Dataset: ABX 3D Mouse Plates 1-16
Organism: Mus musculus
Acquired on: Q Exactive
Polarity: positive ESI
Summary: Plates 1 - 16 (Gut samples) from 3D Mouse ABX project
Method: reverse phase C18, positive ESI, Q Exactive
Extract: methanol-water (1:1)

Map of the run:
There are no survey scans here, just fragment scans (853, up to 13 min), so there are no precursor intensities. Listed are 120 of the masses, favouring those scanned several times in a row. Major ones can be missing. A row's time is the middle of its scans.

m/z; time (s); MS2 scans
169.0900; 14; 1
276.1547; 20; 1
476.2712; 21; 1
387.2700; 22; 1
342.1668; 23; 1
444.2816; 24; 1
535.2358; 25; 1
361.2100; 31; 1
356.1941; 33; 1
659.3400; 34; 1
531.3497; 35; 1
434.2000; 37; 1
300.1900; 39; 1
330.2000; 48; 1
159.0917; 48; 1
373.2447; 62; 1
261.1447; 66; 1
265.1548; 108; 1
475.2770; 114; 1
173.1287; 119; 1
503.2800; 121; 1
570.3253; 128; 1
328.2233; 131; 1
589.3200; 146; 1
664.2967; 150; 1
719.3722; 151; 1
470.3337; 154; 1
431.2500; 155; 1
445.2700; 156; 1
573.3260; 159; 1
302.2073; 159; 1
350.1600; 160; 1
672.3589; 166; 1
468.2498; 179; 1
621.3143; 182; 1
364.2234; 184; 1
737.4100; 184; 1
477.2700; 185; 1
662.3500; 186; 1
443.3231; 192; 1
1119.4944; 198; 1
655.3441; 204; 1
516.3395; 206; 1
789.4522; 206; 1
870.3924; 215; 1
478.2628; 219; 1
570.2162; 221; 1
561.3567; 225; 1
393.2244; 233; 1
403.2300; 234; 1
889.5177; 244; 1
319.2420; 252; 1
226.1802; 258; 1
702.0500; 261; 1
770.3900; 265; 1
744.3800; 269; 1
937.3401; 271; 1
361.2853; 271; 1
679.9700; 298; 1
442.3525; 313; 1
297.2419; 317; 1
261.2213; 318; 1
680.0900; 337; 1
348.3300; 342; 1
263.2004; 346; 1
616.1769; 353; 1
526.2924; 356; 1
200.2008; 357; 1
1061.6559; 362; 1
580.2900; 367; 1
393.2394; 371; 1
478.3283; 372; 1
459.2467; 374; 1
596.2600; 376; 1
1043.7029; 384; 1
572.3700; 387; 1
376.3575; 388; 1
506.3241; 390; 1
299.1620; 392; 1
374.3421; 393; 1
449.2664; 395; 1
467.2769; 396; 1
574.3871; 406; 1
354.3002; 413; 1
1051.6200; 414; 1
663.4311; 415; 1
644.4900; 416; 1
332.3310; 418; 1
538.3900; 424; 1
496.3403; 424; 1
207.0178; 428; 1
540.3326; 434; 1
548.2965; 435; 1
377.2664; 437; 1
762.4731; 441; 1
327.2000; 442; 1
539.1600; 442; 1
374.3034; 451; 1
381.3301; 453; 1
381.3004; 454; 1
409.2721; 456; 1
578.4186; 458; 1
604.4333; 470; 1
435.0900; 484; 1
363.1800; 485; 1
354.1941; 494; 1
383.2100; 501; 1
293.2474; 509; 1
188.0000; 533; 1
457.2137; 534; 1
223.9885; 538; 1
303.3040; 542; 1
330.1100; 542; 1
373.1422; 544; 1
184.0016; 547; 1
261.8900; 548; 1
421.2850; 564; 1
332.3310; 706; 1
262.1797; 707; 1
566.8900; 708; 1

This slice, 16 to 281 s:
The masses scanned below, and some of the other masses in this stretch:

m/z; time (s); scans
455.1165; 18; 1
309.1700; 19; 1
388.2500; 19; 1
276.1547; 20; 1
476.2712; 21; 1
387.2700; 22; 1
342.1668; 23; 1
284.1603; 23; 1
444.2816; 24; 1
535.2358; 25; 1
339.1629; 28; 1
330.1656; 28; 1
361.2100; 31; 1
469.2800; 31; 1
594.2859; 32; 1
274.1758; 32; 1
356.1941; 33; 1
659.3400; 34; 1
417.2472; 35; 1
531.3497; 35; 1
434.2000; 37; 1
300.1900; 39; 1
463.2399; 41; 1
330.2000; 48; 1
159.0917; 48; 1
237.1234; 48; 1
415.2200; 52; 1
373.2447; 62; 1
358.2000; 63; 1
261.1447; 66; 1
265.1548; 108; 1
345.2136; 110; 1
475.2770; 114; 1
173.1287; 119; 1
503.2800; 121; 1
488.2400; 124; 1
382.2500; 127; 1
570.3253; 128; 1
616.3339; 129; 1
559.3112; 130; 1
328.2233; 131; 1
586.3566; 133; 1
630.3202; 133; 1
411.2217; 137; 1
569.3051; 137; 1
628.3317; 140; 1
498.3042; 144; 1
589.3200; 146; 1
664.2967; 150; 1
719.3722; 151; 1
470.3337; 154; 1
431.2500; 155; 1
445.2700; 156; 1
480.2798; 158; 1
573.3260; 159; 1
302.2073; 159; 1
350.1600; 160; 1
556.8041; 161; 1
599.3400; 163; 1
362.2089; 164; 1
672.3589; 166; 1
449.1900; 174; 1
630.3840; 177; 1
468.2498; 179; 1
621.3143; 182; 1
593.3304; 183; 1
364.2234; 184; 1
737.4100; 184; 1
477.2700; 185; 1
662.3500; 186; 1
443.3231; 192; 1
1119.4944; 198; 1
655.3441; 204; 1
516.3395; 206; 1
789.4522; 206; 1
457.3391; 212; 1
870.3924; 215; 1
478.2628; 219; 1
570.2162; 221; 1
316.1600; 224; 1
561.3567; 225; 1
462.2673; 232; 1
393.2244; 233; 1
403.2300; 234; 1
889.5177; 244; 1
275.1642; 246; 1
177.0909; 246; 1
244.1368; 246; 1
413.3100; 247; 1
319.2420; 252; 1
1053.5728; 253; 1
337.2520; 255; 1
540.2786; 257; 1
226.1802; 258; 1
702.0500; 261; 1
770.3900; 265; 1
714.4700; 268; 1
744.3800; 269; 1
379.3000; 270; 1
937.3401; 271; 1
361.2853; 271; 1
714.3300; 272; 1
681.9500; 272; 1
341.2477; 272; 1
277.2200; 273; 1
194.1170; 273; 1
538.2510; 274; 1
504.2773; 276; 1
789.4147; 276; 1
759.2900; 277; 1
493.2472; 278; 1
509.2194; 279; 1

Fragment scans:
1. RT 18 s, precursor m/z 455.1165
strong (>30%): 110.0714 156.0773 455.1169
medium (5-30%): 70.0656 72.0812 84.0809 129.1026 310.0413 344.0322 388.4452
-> Fragments with one fitting formula: 129.1026 C6H13N2O+, 110.0714 C5H8N3+, 84.0809 C5H10N+, 72.0812 C4H10N+, 70.0656 C4H8N+. Often a marker: 110.0714 (histidine immonium), 70.0656 (proline immonium); isomers are possible. Ranked ion formulas (unconfirmed): C14H24N4O11P+, score 0.15. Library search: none.

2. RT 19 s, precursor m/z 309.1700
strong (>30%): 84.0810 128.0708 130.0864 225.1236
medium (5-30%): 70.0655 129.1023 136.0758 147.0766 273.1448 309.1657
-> Fragments with one fitting formula: 147.0766 C5H11N2O3+, 136.0758 C8H10NO+, 130.0864 C6H12NO2+, 129.1023 C6H13N2O+, 128.0708 C6H10NO2+, 84.0810 C5H10N+, 70.0655 C4H8N+. Often a marker: 136.0758 (tyrosine immonium), 84.0810 (lysine or pipecolate immonium); isomers are possible. No confident formula. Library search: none.

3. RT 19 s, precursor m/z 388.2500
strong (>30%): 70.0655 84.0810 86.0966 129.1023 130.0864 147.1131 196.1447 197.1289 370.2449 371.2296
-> Fragments with one fitting formula: 147.1131 C6H15N2O2+, 130.0864 C6H12NO2+, 129.1023 C6H13N2O+, 86.0966 C5H12N+, 84.0810 C5H10N+, 70.0655 C4H8N+. Often a marker: 86.0966 (leucine or isoleucine immonium), 84.0810 (lysine or pipecolate immonium), 70.0655 (proline immonium); isomers are possible. No confident formula. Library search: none.

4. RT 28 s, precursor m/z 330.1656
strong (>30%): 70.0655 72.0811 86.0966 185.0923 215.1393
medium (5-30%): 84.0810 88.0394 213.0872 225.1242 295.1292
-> [M+H]+ of C14H23N3O6; a weak lead is Asp-Pro-Val, CC(C)C(NC(=O)C1CCCN1C(=O)C(N)CC(=O)O)C(=O)O or something close to it. Likely class: Carboxylic acids and derivatives.
Annotated peaks:
  295.1292 = C14H19N2O5+
  225.1242 = C11H17N2O3+
  215.1393 = C10H19N2O3+
  213.0872 = C9H13N2O4+
  185.0923 = C8H13N2O3+
  88.0394 = C3H6NO2+
  86.0966 = C5H12N+
  84.0810 = C5H10N+
  72.0811 = C4H10N+
  70.0655 = C4H8N+

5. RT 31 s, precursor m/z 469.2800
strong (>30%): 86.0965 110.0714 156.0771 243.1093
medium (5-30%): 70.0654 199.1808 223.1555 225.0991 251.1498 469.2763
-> Fragments with one fitting formula: 156.0771 C6H10N3O2+, 110.0714 C5H8N3+, 86.0965 C5H12N+, 70.0654 C4H8N+. Often a marker: 110.0714 (histidine immonium), 86.0965 (leucine or isoleucine immonium); isomers are possible. No confident formula. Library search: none.

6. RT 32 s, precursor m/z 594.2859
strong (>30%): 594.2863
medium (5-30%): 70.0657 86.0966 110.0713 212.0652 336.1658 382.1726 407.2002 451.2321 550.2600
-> Ion C24H41N7NaO9+, likely [M+Na]+ of C24H41N7O9; structure open.
Annotated peaks:
  594.2863 = C24H41N7NaO9+ (precursor)
  550.2600 = C22H37N7NaO8+
  407.2002 = C15H32N2NaO9+
  382.1726 = C16H24N5O6+
  110.0713 = C5H8N3+
  86.0966 = C5H12N+
  70.0657 = C4H8N+

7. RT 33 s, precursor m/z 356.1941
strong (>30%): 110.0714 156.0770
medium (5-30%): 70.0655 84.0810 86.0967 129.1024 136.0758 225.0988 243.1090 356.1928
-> [M+H]+ of C15H25N5O5; a weak lead is CC(C)CC(NC(=O)C(N)CO)C(=O)NC(Cc1cnc[nH]1)C(=O)O or something close to it.
Annotated peaks:
  356.1928 = C15H26N5O5+ (precursor)
  243.1090 = C9H15N4O4+
  225.0988 = C9H13N4O3+
  156.0770 = C6H10N3O2+
  136.0758 = C8H10NO+
  129.1024 = C6H13N2O+
  110.0714 = C5H8N3+
  86.0967 = C5H12N+
  84.0810 = C5H10N+
  70.0655 = C4H8N+

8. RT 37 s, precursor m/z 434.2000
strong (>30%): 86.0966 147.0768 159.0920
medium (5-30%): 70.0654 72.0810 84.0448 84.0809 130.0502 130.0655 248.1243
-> Best ion formula, uncertain: C18H29N5NaO6+. Another ion of the same compound would help confirm this.
Annotated peaks:
  248.1243 = C9H18N3O5+
  159.0920 = C10H11N2+
  147.0768 = C5H11N2O3+
  130.0655 = C9H8N+
  130.0502 = C5H8NO3+
  86.0966 = C5H12N+
  84.0809 = C5H10N+
  84.0448 = C4H6NO+
  72.0810 = C4H10N+
  70.0654 = C4H8N+

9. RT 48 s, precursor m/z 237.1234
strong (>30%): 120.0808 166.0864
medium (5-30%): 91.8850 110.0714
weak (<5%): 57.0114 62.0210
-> Best ion formula, uncertain: C12H17N2O3+.
Annotated peaks:
  166.0864 = C9H12NO2+
  120.0808 = C8H10N+

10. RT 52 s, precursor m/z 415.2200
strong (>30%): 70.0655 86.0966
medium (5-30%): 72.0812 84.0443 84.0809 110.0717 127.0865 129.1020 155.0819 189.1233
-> Best ion formula, uncertain: C18H31N4O7+.
Annotated peaks:
  189.1233 = C8H17N2O3+
  155.0819 = C7H11N2O2+
  129.1020 = C6H13N2O+
  127.0865 = C6H11N2O+
  110.0717 = C5H8N3+
  86.0966 = C5H12N+
  84.0809 = C5H10N+
  84.0443 = C4H6NO+
  72.0812 = C4H10N+
  70.0655 = C4H8N+

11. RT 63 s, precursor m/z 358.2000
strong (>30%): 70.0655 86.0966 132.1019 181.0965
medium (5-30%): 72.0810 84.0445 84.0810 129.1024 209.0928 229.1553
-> Fragments with one fitting formula: 132.1019 C6H14NO2+, 129.1024 C6H13N2O+, 86.0966 C5H12N+, 84.0810 C5H10N+, 84.0445 C4H6NO+, 72.0810 C4H10N+, 70.0655 C4H8N+. Often a marker: 86.0966 (leucine or isoleucine immonium), 84.0810 (lysine or pipecolate immonium), 84.0445 (glutamate or glutamine fragment); isomers are possible. No confident formula. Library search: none.

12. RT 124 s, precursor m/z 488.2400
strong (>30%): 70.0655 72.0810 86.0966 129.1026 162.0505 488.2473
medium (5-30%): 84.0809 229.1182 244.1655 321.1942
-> Fragments with one fitting formula: 129.1026 C6H13N2O+, 86.0966 C5H12N+, 84.0809 C5H10N+, 72.0810 C4H10N+, 70.0655 C4H8N+. Often a marker: 86.0966 (leucine or isoleucine immonium), 84.0809 (lysine or pipecolate immonium), 70.0655 (proline immonium); isomers are possible. No confident formula. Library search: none.

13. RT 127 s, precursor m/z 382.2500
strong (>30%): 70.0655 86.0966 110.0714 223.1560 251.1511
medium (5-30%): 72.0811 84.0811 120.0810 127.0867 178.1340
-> Fragments with one fitting formula: 127.0867 C6H11N2O+, 120.0810 C8H10N+, 110.0714 C5H8N3+, 86.0966 C5H12N+, 84.0811 C5H10N+, 72.0811 C4H10N+, 70.0655 C4H8N+. Often a marker: 120.0810 (phenylalanine immonium), 110.0714 (histidine immonium), 86.0966 (leucine or isoleucine immonium); isomers are possible. No confident formula. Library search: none.

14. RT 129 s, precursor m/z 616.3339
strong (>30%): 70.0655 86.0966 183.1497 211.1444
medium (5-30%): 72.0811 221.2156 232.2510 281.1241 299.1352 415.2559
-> Fragments with one fitting formula: 86.0966 C5H12N+, 72.0811 C4H10N+, 70.0655 C4H8N+. Often a marker: 86.0966 (leucine or isoleucine immonium), 70.0655 (proline immonium); isomers are possible. No confident formula. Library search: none.

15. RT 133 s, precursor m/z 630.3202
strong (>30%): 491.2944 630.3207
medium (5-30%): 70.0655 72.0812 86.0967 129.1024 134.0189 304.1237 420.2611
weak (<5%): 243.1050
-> Best ion formula, uncertain: C28H45N7NaO8+. Another ion of the same compound would help confirm this.
Annotated peaks:
  630.3207 = C28H45N7NaO8+ (precursor)
  491.2944 = C22H40N6NaO5+
  304.1237 = C8H19N5NaO6+
  129.1024 = C6H13N2O+
  86.0967 = C5H12N+
  72.0812 = C4H10N+
  70.0655 = C4H8N+

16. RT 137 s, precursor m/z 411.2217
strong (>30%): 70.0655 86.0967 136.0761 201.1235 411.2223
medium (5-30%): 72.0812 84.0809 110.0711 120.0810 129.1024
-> Best ion formula, uncertain: C19H31N4O6+. Possibly formed in the source.
Annotated peaks:
  411.2223 = C19H31N4O6+ (precursor)
  201.1235 = C9H17N2O3+
  136.0761 = C8H10NO+
  129.1024 = C6H13N2O+
  120.0810 = C8H10N+
  110.0711 = C5H8N3+
  86.0967 = C5H12N+
  84.0809 = C5H10N+
  72.0812 = C4H10N+
  70.0655 = C4H8N+

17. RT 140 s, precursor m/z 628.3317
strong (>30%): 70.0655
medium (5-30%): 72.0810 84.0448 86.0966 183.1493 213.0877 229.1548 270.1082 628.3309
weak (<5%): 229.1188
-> Ion C27H46N7O10+, likely [M+H]+ of C27H45N7O10; structure open. Likely class: Polypeptides.
Annotated peaks:
  628.3309 = C27H46N7O10+ (precursor)
  270.1082 = C11H16N3O5+
  229.1548 = C11H21N2O3+
  229.1188 = C10H17N2O4+
  183.1493 = C10H19N2O+
  86.0966 = C5H12N+
  84.0448 = C4H6NO+
  72.0810 = C4H10N+
  70.0655 = C4H8N+

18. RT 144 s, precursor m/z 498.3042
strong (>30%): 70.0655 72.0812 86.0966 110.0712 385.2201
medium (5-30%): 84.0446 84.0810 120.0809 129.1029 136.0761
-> Fragments with one fitting formula: 136.0761 C8H10NO+, 129.1029 C6H13N2O+, 120.0809 C8H10N+, 110.0712 C5H8N3+, 86.0966 C5H12N+, 84.0810 C5H10N+, 84.0446 C4H6NO+, 72.0812 C4H10N+, 70.0655 C4H8N+. Often a marker: 136.0761 (tyrosine immonium), 120.0809 (phenylalanine immonium), 110.0712 (histidine immonium); isomers are possible. No confident formula. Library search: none.

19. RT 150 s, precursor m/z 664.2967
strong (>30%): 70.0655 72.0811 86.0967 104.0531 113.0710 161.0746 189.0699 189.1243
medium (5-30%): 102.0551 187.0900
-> Ion C26H46N7O11S+, likely [M+H]+ of C26H45N7O11S; structure open.
Annotated peaks:
  189.1243 = C8H17N2O3+
  187.0900 = C8H15N2OS+
  161.0746 = C6H13N2OS+
  113.0710 = C5H9N2O+
  104.0531 = C4H10NS+
  102.0551 = C4H8NO2+
  86.0967 = C5H12N+
  72.0811 = C4H10N+
  70.0655 = C4H8N+

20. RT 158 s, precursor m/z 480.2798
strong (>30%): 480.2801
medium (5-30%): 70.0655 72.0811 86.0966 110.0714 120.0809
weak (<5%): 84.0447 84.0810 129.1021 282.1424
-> Fragments with one fitting formula: 129.1021 C6H13N2O+, 120.0809 C8H10N+, 110.0714 C5H8N3+, 86.0966 C5H12N+, 84.0810 C5H10N+, 84.0447 C4H6NO+, 72.0811 C4H10N+, 70.0655 C4H8N+. Often a marker: 120.0809 (phenylalanine immonium), 110.0714 (histidine immonium), 86.0966 (leucine or isoleucine immonium); isomers are possible. No confident formula. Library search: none.

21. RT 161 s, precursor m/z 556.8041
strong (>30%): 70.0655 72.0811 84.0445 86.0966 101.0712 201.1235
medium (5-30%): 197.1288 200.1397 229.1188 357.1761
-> Fragments with one fitting formula: 101.0712 C4H9N2O+, 86.0966 C5H12N+, 84.0445 C4H6NO+, 72.0811 C4H10N+, 70.0655 C4H8N+. Often a marker: 86.0966 (leucine or isoleucine immonium), 84.0445 (glutamate or glutamine fragment), 70.0655 (proline immonium); isomers are possible. No confident formula. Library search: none.

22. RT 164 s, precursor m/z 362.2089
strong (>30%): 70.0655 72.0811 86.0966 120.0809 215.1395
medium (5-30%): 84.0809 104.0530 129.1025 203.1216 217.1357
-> Ion C19H28N3O4+, likely [M+H]+ of C19H27N3O4; structure open.
Annotated peaks:
  215.1395 = C10H19N2O3+
  129.1025 = C6H13N2O+
  120.0809 = C8H10N+
  86.0966 = C5H12N+
  84.0809 = C5H10N+
  72.0811 = C4H10N+
  70.0655 = C4H8N+
Chance of each structure for C19H27N3O4 [M+H]+:
  Pro-Phe-Val, CC(C)C(NC(=O)C(Cc1ccccc1)NC(=O)C1CCCN1)C(=O)O: 9%
  Phe-Pro-Val, CC(C)C(NC(=O)C1CCCN1C(=O)C(N)Cc1ccccc1)C(=O)O: 3%
  not listed: 88%

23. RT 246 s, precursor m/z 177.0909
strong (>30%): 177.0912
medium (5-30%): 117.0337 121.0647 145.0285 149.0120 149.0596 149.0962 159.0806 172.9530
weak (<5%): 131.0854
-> The ion is C11H13O2+.
Annotated peaks:
  177.0912 = C11H13O2+ (precursor)
  159.0806 = C11H11O+
  149.0962 = C10H13O+
  149.0596 = C9H9O2+
  131.0854 = C10H11+
  121.0647 = C8H9O+
  117.0337 = C8H5O+

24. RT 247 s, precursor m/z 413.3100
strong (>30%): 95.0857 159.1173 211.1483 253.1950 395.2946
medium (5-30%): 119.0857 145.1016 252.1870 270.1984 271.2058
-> Fragments with one fitting formula: 159.1173 C12H15+, 145.1016 C11H13+, 119.0857 C9H11+, 95.0857 C7H11+. No confident formula. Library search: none.

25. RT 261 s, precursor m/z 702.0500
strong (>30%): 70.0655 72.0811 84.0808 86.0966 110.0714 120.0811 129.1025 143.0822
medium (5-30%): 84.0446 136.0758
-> Fragments with one fitting formula: 143.0822 C6H11N2O2+, 136.0758 C8H10NO+, 129.1025 C6H13N2O+, 120.0811 C8H10N+, 110.0714 C5H8N3+, 86.0966 C5H12N+, 84.0808 C5H10N+, 84.0446 C4H6NO+, 72.0811 C4H10N+, 70.0655 C4H8N+. Often a marker: 136.0758 (tyrosine immonium), 120.0811 (phenylalanine immonium), 110.0714 (histidine immonium); isomers are possible. No confident formula. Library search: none.

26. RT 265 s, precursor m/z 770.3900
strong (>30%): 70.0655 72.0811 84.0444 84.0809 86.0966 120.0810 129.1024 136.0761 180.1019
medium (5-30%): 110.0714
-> Fragments with one fitting formula: 136.0761 C8H10NO+, 129.1024 C6H13N2O+, 120.0810 C8H10N+, 110.0714 C5H8N3+, 86.0966 C5H12N+, 84.0809 C5H10N+, 84.0444 C4H6NO+, 72.0811 C4H10N+, 70.0655 C4H8N+. Often a marker: 136.0761 (tyrosine immonium), 120.0810 (phenylalanine immonium), 110.0714 (histidine immonium); isomers are possible. No confident formula. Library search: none.

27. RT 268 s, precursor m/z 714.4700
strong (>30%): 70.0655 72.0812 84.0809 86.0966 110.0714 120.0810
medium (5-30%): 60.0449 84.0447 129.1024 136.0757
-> Fragments with one fitting formula: 136.0757 C8H10NO+, 129.1024 C6H13N2O+, 120.0810 C8H10N+, 110.0714 C5H8N3+, 86.0966 C5H12N+, 84.0809 C5H10N+, 84.0447 C4H6NO+, 72.0812 C4H10N+, 70.0655 C4H8N+, 60.0449 C2H6NO+. Often a marker: 120.0810 (phenylalanine immonium), 110.0714 (histidine immonium), 86.0966 (leucine or isoleucine immonium); isomers are possible. No confident formula. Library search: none.

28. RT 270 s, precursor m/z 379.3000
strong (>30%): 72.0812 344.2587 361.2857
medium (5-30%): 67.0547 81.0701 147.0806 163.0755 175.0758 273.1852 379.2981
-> Fragments with one fitting formula: 81.0701 C6H9+, 72.0812 C4H10N+, 67.0547 C5H7+. No confident formula. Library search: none.

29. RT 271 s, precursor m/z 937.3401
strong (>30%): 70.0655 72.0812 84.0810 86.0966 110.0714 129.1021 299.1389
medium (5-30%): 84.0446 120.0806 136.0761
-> Ion C45H53N4O18+, likely [M+H]+ of C45H52N4O18; structure open. Likely class: Tetrapyrroles and derivatives.
Annotated peaks:
  299.1389 = C17H19N2O3+
  136.0761 = C8H10NO+
  129.1021 = C6H13N2O+
  120.0806 = C8H10N+
  110.0714 = C5H8N3+
  86.0966 = C5H12N+
  84.0810 = C5H10N+
  84.0446 = C4H6NO+
  72.0812 = C4H10N+
  70.0655 = C4H8N+
Chance of each structure for C45H52N4O18 [M+H]+:
  Bilirubin diglucuronide, C=CC1=C(C)C(=Cc2[nH]c(Cc3[nH]c(C=C4NC(=O)C(C)=C4C=C)c(C)c3CCC(=O)OC3OC(C(=O)O)C(O)C(O)C3O)c(CCC(=O)OC3OC(C(=O)O)C(O)C(O)C3O)c2C)NC1=O: 27%
  not listed: 73%

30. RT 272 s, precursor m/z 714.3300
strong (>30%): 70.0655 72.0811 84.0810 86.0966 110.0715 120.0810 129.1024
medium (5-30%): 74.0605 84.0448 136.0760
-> Fragments with one fitting formula: 136.0760 C8H10NO+, 129.1024 C6H13N2O+, 120.0810 C8H10N+, 110.0715 C5H8N3+, 86.0966 C5H12N+, 84.0810 C5H10N+, 84.0448 C4H6NO+, 74.0605 C3H8NO+, 72.0811 C4H10N+, 70.0655 C4H8N+. Often a marker: 136.0760 (tyrosine immonium), 120.0810 (phenylalanine immonium), 110.0715 (histidine immonium); isomers are possible. Ranked ion formulas (unconfirmed): C29H52N3O17+, score 0.08. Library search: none.

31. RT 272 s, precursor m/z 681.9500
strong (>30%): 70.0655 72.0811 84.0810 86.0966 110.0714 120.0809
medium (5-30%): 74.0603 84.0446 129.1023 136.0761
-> Fragments with one fitting formula: 136.0761 C8H10NO+, 129.1023 C6H13N2O+, 120.0809 C8H10N+, 110.0714 C5H8N3+, 86.0966 C5H12N+, 84.0810 C5H10N+, 84.0446 C4H6NO+, 74.0603 C3H8NO+, 72.0811 C4H10N+, 70.0655 C4H8N+. Often a marker: 120.0809 (phenylalanine immonium), 110.0714 (histidine immonium), 86.0966 (leucine or isoleucine immonium); isomers are possible. No confident formula. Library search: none.

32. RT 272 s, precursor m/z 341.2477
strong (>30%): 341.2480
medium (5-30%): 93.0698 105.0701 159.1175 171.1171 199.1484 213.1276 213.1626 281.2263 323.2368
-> Ion C23H33O2+, likely [M+H-2H2O]+ of C23H36O4; structure open. Likely class: Steroids and steroid derivatives.
Annotated peaks:
  341.2480 = C23H33O2+ (precursor)
  323.2368 = C23H31O+
  281.2263 = C21H29+
  213.1276 = C15H17O+
  199.1484 = C15H19+
  171.1171 = C13H15+
  159.1175 = C12H15+
  105.0701 = C8H9+
  93.0698 = C7H9+
Chance of each structure for C23H36O4 [M+H-2H2O]+:
  CC(CC(=O)O)C1CCC2C3C=CC4CC(O)CCC4(C)C3CC(O)C12C: 8%
  CC(CC(=O)O)C1C=CC2C3C(O)CC4CC(O)CCC4(C)C3CCC12C (in silico): 3%
  not listed: 89%

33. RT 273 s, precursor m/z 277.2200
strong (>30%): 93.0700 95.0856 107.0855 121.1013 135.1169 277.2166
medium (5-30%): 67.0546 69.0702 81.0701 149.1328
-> Fragments with one fitting formula: 69.0702 C5H9+, 67.0546 C5H7+. Ranked ion formulas (unconfirmed): C15H33O2S+, score 0.13. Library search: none.

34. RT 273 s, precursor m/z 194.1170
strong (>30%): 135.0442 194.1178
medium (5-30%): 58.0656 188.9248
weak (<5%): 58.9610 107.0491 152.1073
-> [M]+ of C11H16NO2; best candidate, uncertain: (4-carboxyphenyl)methyl-trimethylazanium, C[N+](C)(C)Cc1ccc(C(=O)O)cc1.
Annotated peaks:
  194.1178 = C11H16NO2+ (precursor)
  152.1073 = C9H14NO+
  135.0442 = C8H7O2+
  107.0491 = C7H7O+
  58.0656 = C3H8N+
Chance of each structure for C11H16NO2 [M]+:
  (4-carboxyphenyl)methyl-trimethylazanium, C[N+](C)(C)Cc1ccc(C(=O)O)cc1: 57%
  (3-carboxyphenyl)methyl-trimethylazanium, C[N+](C)(C)Cc1cccc(C(=O)O)c1: 6%
  not listed: 37%

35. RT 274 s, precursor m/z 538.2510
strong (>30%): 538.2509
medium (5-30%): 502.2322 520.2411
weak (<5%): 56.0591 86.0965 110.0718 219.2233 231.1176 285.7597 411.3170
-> Best ion formula, uncertain: C30H34F2N3O4+.
Annotated peaks:
  538.2509 = C30H34F2N3O4+ (precursor)
  520.2411 = C30H32F2N3O3+
  502.2322 = C30H30F2N3O2+
  86.0965 = C5H12N+
Chance of each structure for C30H33F2N3O4 [M+H]+:
  CC(C)(O)c1ccc(CN2CCC(c3ccc4ncc(C5CCC(=O)NC5=O)cc4c3F)C(C)(O)C2)cc1F: 7%
  Cc1cccc(C(F)F)c1Oc1ccc(C(C)(C)O)cc1-c1cn(C)c(=O)c2[nH]c(C(=O)NC(C)(C)C)cc12: 7%
  not listed: 86%

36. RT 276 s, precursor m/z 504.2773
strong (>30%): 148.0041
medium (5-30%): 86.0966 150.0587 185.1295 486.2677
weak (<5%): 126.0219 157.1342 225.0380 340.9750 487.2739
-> Best ion formula, uncertain: C26H43NNaO5S+. Likely class: Steroids and steroid derivatives.
Annotated peaks:
  150.0587 = C5H12NO2S+
  86.0966 = C5H12N+
Chance of each structure for C26H43NO5S [M+Na]+:
  CC(CCC(=O)NCCS(=O)(=O)O)C1CCC2C3CC=C4CC(O)CCC4(C)C3CCC12C: 17%
  not listed: 83%

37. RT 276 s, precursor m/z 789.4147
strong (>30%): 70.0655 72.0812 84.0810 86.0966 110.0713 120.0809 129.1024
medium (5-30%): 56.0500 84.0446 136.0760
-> Fragments with one fitting formula: 136.0760 C8H10NO+, 129.1024 C6H13N2O+, 120.0809 C8H10N+, 110.0713 C5H8N3+, 86.0966 C5H12N+, 84.0810 C5H10N+, 84.0446 C4H6NO+, 72.0812 C4H10N+, 70.0655 C4H8N+, 56.0500 C3H6N+. Often a marker: 136.0760 (tyrosine immonium), 120.0809 (phenylalanine immonium), 110.0713 (histidine immonium); isomers are possible. No confident formula. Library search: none.

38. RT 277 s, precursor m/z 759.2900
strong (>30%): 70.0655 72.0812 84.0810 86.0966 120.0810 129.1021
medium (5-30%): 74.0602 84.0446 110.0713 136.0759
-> Best ion formula, uncertain: C39H43N4O12+. A better scan would help confirm this.
Annotated peaks:
  136.0759 = C8H10NO+
  129.1021 = C6H13N2O+
  120.0810 = C8H10N+
  110.0713 = C5H8N3+
  86.0966 = C5H12N+
  84.0810 = C5H10N+
  84.0446 = C4H6NO+
  74.0602 = C3H8NO+
  72.0812 = C4H10N+
  70.0655 = C4H8N+

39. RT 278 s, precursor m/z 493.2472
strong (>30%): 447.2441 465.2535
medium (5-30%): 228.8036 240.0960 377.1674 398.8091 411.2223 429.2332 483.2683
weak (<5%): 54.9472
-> Neutral losses: CO to 465.2535. Ranked ion formulas (unconfirmed): C24H37N4O5S+, score 0.23. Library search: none.

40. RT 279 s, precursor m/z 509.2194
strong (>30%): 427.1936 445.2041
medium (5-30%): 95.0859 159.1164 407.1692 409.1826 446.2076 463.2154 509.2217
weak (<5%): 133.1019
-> Neutral losses: CH2O2 + H2O to 445.2041. Fragments with one fitting formula: 159.1164 C12H15+, 95.0859 C7H11+. No confident formula. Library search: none.

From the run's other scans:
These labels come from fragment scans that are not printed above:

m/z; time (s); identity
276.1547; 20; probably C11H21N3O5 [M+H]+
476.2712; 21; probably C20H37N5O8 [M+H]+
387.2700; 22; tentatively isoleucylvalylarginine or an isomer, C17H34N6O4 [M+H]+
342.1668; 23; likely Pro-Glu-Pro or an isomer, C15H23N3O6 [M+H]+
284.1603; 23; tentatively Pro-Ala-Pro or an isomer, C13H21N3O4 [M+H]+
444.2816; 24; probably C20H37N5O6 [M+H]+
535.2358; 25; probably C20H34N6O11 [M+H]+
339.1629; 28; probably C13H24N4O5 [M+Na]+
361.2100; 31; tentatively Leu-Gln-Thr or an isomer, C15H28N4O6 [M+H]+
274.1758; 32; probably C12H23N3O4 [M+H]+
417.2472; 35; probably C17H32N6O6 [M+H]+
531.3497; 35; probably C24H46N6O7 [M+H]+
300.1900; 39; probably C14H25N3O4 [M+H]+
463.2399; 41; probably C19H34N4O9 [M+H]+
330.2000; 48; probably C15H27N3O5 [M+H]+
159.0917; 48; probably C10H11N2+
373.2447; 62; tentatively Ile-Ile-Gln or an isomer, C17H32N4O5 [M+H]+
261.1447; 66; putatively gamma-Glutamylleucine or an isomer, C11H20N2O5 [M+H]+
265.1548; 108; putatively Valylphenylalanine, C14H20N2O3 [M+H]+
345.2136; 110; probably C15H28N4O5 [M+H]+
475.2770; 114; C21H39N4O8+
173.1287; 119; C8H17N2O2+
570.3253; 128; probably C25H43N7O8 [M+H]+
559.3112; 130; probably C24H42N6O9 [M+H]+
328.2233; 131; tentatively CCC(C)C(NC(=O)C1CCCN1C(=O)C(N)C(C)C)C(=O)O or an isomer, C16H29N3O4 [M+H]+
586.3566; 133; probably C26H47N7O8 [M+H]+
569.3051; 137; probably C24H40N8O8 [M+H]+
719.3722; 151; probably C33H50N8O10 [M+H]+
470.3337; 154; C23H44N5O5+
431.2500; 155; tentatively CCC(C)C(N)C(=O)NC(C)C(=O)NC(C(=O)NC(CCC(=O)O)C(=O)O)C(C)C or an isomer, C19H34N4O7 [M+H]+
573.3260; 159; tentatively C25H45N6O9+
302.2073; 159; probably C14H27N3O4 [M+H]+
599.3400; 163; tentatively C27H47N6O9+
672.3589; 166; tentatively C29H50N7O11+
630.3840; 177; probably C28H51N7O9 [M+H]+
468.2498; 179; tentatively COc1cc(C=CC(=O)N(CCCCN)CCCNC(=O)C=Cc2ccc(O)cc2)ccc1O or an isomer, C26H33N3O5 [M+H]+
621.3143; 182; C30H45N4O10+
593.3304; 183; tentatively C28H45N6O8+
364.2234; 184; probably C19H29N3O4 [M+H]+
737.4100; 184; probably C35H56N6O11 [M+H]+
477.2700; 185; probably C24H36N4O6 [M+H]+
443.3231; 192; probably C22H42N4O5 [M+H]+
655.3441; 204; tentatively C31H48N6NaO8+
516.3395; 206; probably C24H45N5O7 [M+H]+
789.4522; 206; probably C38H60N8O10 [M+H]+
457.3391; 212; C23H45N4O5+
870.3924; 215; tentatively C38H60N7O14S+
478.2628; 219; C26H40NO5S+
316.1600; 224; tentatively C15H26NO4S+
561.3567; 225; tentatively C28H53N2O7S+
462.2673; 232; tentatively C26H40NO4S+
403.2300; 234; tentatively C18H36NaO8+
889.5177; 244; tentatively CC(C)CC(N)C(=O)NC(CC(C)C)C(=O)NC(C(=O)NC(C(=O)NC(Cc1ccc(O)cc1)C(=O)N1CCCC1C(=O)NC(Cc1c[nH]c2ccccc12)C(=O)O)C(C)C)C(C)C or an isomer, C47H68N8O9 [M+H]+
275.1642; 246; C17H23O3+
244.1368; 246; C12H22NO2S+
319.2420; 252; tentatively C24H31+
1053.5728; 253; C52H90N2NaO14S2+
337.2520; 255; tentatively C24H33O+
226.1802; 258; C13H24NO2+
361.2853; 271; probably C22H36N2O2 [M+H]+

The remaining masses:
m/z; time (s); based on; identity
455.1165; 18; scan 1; unknown
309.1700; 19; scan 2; unknown
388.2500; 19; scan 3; unknown
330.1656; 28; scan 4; tentatively Asp-Pro-Val or an isomer, C14H23N3O6 [M+H]+
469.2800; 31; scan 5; unknown
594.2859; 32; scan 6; probably C24H41N7O9 [M+Na]+
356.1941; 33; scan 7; tentatively CC(C)CC(NC(=O)C(N)CO)C(=O)NC(Cc1cnc[nH]1)C(=O)O or an isomer, C15H25N5O5 [M+H]+
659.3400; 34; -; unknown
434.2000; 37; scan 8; tentatively C18H29N5NaO6+
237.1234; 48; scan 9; tentatively C12H17N2O3+
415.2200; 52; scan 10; tentatively C18H31N4O7+
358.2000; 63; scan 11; unknown
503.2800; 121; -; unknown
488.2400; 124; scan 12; unknown
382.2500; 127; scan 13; unknown
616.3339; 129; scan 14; unknown
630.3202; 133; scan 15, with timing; tentatively C28H45N7NaO8+, though it may just be [M+2Na-H]+ of the molecule that gives 586.3566 (C26H47N7O8)
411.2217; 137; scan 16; tentatively C19H31N4O6+
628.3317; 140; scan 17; probably C27H45N7O10 [M+H]+
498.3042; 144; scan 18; unknown
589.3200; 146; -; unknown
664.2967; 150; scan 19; probably C26H45N7O11S [M+H]+
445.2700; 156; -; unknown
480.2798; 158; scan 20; unknown
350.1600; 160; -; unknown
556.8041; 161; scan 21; unknown
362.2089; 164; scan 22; probably C19H27N3O4 [M+H]+
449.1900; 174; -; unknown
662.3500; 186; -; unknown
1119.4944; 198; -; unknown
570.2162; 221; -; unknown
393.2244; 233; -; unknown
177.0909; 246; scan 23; C11H13O2+
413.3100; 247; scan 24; unknown
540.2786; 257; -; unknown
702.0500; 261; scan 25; unknown
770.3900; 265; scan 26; unknown
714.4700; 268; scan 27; unknown
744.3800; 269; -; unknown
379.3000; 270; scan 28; unknown
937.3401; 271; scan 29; probably C45H52N4O18 [M+H]+
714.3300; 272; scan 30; unknown
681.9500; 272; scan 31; unknown
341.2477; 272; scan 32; probably C23H36O4 [M+H-2H2O]+
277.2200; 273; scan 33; unknown
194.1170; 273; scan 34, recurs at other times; tentatively (4-carboxyphenyl)methyl-trimethylazanium, C11H16NO2 [M]+, usually a lab contaminant (perhaps background, or a peak's tail)
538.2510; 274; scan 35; tentatively C30H34F2N3O4+
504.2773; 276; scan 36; tentatively C26H43NNaO5S+
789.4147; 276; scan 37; unknown
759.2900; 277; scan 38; tentatively C39H43N4O12+
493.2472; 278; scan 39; unknown
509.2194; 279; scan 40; unknown